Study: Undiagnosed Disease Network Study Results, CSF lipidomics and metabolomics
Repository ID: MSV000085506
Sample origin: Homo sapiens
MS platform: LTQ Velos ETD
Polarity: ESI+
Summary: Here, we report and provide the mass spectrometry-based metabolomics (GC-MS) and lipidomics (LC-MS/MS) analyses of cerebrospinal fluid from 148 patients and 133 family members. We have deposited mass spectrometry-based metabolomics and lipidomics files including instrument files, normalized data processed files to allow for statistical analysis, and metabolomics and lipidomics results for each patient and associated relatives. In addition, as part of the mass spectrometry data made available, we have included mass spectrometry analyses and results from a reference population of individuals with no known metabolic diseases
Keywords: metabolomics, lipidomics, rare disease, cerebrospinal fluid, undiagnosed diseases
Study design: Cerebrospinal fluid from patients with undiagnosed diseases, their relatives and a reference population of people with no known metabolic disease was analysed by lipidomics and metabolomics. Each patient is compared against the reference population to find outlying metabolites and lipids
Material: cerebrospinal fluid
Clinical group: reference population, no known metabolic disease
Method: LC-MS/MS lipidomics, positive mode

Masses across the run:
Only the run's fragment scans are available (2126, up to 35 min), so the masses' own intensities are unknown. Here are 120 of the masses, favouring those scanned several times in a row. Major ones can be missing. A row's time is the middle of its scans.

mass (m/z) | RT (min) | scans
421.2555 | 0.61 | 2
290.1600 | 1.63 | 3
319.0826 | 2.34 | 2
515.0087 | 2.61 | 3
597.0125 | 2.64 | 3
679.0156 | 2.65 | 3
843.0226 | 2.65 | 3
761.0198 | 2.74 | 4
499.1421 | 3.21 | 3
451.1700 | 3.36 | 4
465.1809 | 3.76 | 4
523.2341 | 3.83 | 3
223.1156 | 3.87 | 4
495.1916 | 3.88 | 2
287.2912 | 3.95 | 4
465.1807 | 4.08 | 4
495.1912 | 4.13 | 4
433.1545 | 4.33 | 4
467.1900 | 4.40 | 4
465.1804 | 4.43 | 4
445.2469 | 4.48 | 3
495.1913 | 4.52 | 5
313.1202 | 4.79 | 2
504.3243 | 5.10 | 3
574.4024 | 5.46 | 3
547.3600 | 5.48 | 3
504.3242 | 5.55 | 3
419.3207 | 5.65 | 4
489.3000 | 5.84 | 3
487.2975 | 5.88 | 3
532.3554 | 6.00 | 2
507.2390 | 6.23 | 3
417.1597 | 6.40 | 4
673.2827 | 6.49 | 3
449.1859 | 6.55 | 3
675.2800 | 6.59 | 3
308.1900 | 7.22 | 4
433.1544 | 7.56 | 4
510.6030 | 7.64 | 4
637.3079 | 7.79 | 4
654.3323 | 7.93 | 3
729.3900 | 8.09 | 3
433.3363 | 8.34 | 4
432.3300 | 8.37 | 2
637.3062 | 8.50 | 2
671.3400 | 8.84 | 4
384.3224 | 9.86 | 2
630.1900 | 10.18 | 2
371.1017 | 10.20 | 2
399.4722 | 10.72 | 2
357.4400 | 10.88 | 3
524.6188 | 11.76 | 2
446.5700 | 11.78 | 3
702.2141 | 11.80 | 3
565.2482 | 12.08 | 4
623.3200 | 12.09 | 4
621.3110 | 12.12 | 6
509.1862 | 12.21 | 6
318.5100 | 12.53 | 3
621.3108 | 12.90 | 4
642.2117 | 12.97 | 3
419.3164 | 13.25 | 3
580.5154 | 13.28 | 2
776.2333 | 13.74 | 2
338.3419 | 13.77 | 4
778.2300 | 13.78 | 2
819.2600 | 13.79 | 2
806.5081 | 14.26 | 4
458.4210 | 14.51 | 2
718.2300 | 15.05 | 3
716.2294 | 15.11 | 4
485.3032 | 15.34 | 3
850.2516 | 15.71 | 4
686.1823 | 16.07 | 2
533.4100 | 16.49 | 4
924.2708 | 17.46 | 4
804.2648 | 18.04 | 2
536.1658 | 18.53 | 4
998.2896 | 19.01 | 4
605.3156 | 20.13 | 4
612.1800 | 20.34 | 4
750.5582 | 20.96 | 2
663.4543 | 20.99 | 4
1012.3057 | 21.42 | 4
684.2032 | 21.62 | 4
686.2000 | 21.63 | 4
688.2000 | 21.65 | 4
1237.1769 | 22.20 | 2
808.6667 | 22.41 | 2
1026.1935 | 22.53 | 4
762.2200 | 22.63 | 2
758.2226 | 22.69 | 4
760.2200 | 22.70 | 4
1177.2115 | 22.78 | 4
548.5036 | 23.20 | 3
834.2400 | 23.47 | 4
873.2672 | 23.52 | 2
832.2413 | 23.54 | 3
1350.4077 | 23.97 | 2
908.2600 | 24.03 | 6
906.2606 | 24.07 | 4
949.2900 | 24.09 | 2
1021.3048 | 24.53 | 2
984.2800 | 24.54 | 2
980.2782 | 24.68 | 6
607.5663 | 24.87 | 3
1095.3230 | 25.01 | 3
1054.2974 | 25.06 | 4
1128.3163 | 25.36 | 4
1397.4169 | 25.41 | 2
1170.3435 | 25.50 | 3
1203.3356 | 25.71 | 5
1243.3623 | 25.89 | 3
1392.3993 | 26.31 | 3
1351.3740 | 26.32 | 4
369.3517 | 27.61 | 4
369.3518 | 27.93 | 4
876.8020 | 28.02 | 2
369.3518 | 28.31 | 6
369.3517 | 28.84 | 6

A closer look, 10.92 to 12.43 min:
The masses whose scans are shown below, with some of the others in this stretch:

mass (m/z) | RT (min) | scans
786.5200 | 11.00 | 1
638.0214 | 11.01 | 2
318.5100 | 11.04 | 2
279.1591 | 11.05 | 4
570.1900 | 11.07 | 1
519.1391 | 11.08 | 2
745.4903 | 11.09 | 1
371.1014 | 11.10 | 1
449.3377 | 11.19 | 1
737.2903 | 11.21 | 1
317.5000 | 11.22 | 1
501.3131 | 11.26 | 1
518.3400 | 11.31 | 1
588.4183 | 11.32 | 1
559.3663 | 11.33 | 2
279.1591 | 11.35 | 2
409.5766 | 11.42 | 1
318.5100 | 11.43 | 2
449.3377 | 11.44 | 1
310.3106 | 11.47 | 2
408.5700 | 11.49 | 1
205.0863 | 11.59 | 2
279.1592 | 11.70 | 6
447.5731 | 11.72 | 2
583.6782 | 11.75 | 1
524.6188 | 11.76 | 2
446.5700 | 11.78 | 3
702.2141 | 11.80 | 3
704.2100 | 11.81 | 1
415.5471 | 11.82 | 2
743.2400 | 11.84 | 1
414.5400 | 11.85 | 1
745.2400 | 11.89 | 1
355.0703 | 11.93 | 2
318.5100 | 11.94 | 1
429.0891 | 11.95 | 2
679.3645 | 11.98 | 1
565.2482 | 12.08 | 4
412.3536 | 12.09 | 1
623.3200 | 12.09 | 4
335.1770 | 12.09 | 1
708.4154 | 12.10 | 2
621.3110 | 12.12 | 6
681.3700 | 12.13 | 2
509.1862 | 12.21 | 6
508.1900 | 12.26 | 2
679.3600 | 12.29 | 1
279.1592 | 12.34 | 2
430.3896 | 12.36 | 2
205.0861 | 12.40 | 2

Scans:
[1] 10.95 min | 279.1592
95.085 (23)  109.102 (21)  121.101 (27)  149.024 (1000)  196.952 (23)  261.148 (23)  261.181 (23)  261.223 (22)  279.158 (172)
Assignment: [M+H]+ of C16H22O4; a weak lead is Dibutyl phthalate, CCCCOC(=O)c1ccccc1C(=O)OCCCC or something close to it. Confidence 0.51.
Peak assignments: m/z 149.024 C8H5O3+; m/z 279.158 C16H23O4+ (precursor)

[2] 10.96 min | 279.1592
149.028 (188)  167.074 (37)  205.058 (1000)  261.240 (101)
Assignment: Composition C16H23O4+; not identified further. A better scan would help confirm this. Some main peaks are unassigned, so the spectrum may be mixed.

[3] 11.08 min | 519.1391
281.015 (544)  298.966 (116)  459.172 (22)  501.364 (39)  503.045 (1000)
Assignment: Likely siloxane background ion. A better scan would help confirm this. Confidence 0.93.

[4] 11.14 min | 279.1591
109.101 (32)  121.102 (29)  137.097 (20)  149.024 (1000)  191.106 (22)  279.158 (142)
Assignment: [M+H]+ of C16H22O4; a weak lead is Dibutyl phthalate, CCCCOC(=O)c1ccccc1C(=O)OCCCC or something close to it. Confidence 0.51. Class: Benzene and substituted derivatives.
Peak assignments: m/z 149.024 C8H5O3+; m/z 279.158 C16H23O4+ (precursor)

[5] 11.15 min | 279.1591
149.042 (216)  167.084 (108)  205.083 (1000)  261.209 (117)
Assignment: Best ion formula, uncertain: C16H23O4+. A better scan would help confirm this. Some main peaks are unassigned, so the spectrum may be mixed.

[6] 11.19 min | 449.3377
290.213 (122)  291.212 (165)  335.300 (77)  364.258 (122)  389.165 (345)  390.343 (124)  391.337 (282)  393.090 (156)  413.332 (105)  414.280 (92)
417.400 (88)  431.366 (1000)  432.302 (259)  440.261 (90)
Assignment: Best ion formula, uncertain: C26H45N2O4+. A better scan would help confirm this.

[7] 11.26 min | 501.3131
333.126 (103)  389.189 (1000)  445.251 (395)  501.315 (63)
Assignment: Ion C30H46O4P+, likely [M+H]+ of C30H45O4P; structure open. Confidence 0.78.
Chance of each structure for C30H45O4P [M+H]+: CC1c2cc(C(C)(C)C)cc(C(C)(C)C)c2OP(=O)(O)Oc2c1cc(C(C)(C)C)cc2C(C)(C)C (22%); Cc1c(C(C)(C)C)cc(C(C)(C)C)c2c1-c1c(C)c(C(C)(C)C)cc(C(C)(C)C)c1OP(=O)(O)O2 (6%); CC(C)(C)c1cc2c(c(C(C)(C)C)c1)OP(=O)(O)Oc1c(cc(C(C)(C)C)cc1C(C)(C)C)CC2 (4%); none of these (68%)
Peak assignments: m/z 333.126 C18H22O4P+; m/z 389.189 C22H30O4P+; m/z 445.251 C26H38O4P+; m/z 501.315 C30H46O4P+ (precursor)

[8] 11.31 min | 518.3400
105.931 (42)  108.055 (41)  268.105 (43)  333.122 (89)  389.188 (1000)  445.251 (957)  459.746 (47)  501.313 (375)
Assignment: Comes out with scan 7, and together they fit one molecule, C30H45O4P, as [M+H]+ there and [M+NH4]+ here. That would make the ion C30H49NO4P+.
Peak assignments: m/z 389.188 C22H30O4P+; m/z 445.251 C26H38O4P+; m/z 501.313 C30H46O4P+

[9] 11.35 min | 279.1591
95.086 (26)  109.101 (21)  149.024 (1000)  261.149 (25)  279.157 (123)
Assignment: [M+H]+ of C16H22O4; a weak lead is Dibutyl phthalate, CCCCOC(=O)c1ccccc1C(=O)OCCCC or something close to it. Confidence 0.52. Class: Benzene and substituted derivatives.
Peak assignments: m/z 149.024 C8H5O3+; m/z 279.157 C16H23O4+ (precursor)

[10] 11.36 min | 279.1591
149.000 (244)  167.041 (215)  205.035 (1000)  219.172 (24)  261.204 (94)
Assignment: Composition C16H23O4+; not identified further. A better scan would help confirm this. Some main peaks are unassigned, so the spectrum may be mixed.

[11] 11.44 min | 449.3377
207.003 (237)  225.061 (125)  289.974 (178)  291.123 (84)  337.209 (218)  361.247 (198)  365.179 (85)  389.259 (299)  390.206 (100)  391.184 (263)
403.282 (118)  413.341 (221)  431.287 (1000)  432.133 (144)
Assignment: Best ion formula, uncertain: C26H45N2O4+. A better scan would help confirm this.

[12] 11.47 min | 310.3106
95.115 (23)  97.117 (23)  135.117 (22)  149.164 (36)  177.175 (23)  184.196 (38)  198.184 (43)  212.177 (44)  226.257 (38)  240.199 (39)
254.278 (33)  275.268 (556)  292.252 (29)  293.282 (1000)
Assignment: Best ion formula, uncertain: C20H40NO+.

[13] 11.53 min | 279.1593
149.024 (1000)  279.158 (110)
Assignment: [M+H]+ of C16H22O4; a weak lead is Dibutyl phthalate, CCCCOC(=O)c1ccccc1C(=O)OCCCC or something close to it. Confidence 0.52. Class: Benzene and substituted derivatives.
Peak assignments: m/z 149.024 C8H5O3+; m/z 279.158 C16H23O4+ (precursor)

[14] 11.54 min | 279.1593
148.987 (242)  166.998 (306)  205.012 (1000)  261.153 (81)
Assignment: Composition C16H23O4+; not identified further. A better scan would help confirm this. Some main peaks are unassigned, so the spectrum may be mixed.

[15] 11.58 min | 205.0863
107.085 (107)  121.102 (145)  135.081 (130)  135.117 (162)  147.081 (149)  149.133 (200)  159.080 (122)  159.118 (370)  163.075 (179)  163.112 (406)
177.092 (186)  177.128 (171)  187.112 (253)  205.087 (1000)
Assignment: Best ion formula, uncertain: C12H13O3+. A better scan would help confirm this.

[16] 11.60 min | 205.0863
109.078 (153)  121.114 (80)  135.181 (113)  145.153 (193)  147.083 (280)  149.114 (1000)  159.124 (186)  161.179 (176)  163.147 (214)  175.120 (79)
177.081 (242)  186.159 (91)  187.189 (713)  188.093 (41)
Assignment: Best ion formula, uncertain: C12H13O3+. A better scan would help confirm this. Some main peaks are unassigned, so the spectrum may be mixed.

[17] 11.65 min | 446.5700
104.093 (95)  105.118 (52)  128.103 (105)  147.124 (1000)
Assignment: Likely siloxane background ion. A better scan would help confirm this. Confidence 0.93.

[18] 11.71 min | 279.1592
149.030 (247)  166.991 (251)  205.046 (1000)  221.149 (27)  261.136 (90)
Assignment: Composition C16H23O4+; not identified further. A better scan would help confirm this. Some main peaks are unassigned, so the spectrum may be mixed.

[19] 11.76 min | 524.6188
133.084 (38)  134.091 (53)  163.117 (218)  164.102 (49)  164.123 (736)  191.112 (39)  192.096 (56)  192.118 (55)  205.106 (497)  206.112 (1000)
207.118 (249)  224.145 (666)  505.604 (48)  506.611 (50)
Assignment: Likely inorganic or metal-containing ion. A better scan would help confirm this. Confidence 0.78.

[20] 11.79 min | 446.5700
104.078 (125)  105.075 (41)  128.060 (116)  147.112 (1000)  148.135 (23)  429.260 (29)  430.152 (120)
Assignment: Likely siloxane background ion. A better scan would help confirm this. Confidence 0.93.

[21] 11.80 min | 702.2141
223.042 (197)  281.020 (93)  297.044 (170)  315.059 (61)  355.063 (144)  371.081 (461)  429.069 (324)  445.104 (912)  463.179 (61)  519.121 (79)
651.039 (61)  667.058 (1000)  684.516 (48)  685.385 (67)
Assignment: Likely siloxane background ion. A better scan would help confirm this. Confidence 0.93.

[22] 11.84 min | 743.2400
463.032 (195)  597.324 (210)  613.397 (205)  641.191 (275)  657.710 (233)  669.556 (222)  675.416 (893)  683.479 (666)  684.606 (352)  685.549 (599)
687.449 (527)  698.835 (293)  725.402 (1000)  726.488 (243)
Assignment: Best ion formula, uncertain: C33H43O19+.

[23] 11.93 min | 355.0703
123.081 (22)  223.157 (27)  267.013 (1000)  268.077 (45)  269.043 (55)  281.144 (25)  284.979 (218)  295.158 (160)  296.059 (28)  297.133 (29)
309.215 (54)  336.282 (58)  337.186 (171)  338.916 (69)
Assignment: Likely siloxane background ion. A better scan would help confirm this. Confidence 0.93.

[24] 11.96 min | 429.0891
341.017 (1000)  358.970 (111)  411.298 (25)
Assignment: Likely siloxane background ion. A better scan would help confirm this. Confidence 0.93.

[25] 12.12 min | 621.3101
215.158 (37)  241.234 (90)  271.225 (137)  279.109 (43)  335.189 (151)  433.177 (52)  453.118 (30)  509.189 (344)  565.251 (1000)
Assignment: Ion C33H51O7P2+, likely [M+H]+ of C33H50O7P2; structure open. Confidence 0.89. Class: Benzene and substituted derivatives. A better scan would help confirm this.
Chance of each structure for C33H50O7P2 [M+H]+: CC(C)(C)c1ccc(OP2OCC3(CO2)COP(=O)(Oc2ccc(C(C)(C)C)cc2C(C)(C)C)OC3)c(C(C)(C)C)c1 (29%); CC(C)(C)c1ccc(OP2(=O)OCC3(CO2)COP(=O)(c2ccc(C(C)(C)C)cc2C(C)(C)C)OC3)c(C(C)(C)C)c1 (in silico) (3%); none of these (68%)
Peak assignments: m/z 335.189 C16H33O3P2+; m/z 565.251 C29H43O7P2+

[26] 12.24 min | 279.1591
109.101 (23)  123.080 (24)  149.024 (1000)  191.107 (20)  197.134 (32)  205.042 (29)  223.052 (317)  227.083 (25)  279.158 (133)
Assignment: [M+H]+ of C16H22O4; a weak lead is Dibutyl phthalate, CCCCOC(=O)c1ccccc1C(=O)OCCCC or something close to it. Confidence 0.51. Class: Benzene and substituted derivatives.
Peak assignments: m/z 149.024 C8H5O3+; m/z 279.158 C16H23O4+ (precursor)

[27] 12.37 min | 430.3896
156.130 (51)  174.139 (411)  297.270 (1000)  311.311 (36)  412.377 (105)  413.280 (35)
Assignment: Best ion formula, uncertain: C25H52NO4+.

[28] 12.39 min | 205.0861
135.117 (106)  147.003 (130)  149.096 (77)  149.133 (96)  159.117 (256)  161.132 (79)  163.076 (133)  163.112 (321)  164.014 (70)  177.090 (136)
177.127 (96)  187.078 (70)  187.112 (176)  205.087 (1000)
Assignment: Best ion formula, uncertain: C12H13O3+. A better scan would help confirm this.

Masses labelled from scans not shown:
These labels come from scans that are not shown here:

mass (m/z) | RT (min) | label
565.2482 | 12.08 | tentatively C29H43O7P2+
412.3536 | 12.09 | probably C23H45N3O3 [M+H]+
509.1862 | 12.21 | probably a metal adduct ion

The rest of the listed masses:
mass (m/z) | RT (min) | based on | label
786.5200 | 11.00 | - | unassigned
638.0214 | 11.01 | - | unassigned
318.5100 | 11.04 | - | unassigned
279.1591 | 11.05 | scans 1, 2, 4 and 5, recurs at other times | tentatively Dibutyl phthalate or an isomer, C16H22O4 [M+H]+, usually a lab contaminant (perhaps background, or a peak's tail)
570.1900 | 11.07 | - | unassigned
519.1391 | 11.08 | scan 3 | probably a siloxane background ion
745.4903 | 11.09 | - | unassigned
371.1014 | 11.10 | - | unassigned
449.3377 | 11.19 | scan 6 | tentatively C26H45N2O4+
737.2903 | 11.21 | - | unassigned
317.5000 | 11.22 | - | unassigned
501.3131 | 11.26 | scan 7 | probably C30H45O4P [M+H]+
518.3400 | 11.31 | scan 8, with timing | probably [M+NH4]+ of the molecule that gives 501.3131 (C30H45O4P)
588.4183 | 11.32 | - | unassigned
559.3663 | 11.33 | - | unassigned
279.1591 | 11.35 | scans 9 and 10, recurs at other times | tentatively Dibutyl phthalate or an isomer, C16H22O4 [M+H]+, usually a lab contaminant (perhaps background, or a peak's tail)
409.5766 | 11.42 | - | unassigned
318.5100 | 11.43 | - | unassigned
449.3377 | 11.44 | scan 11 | tentatively C26H45N2O4+
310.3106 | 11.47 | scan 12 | tentatively C20H40NO+
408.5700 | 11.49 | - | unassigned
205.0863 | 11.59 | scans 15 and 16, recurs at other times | tentatively C12H13O3+ (perhaps background, or a peak's tail)
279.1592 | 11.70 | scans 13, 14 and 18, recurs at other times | tentatively Dibutyl phthalate or an isomer, C16H22O4 [M+H]+, usually a lab contaminant (perhaps background, or a peak's tail)
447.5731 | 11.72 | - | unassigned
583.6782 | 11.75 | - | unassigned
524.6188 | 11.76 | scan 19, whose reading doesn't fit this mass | unassigned
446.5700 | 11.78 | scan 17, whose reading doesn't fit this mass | unassigned
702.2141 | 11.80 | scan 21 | probably a siloxane background ion
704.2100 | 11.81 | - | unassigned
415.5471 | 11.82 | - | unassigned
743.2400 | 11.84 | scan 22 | tentatively C33H43O19+
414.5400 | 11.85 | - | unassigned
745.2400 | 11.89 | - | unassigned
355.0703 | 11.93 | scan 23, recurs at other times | probably a siloxane background ion (perhaps background, or a peak's tail)
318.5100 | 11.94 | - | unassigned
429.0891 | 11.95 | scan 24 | probably a siloxane background ion
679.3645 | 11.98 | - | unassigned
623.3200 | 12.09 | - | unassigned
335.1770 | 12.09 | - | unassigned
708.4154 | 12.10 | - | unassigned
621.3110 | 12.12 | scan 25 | probably C33H50O7P2 [M+H]+
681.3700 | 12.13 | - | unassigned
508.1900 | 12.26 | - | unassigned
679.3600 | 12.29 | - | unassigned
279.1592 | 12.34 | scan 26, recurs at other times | tentatively Dibutyl phthalate or an isomer, C16H22O4 [M+H]+, usually a lab contaminant (perhaps background, or a peak's tail)
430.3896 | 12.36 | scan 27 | tentatively C25H52NO4+
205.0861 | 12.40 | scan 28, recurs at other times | tentatively C12H13O3+ (perhaps background, or a peak's tail)

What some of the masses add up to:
- At 11.26 min, 2 masses probably come from one molecule, C30H45O4P: 501.3131 [M+H]+ and 518.3400 [M+NH4]+.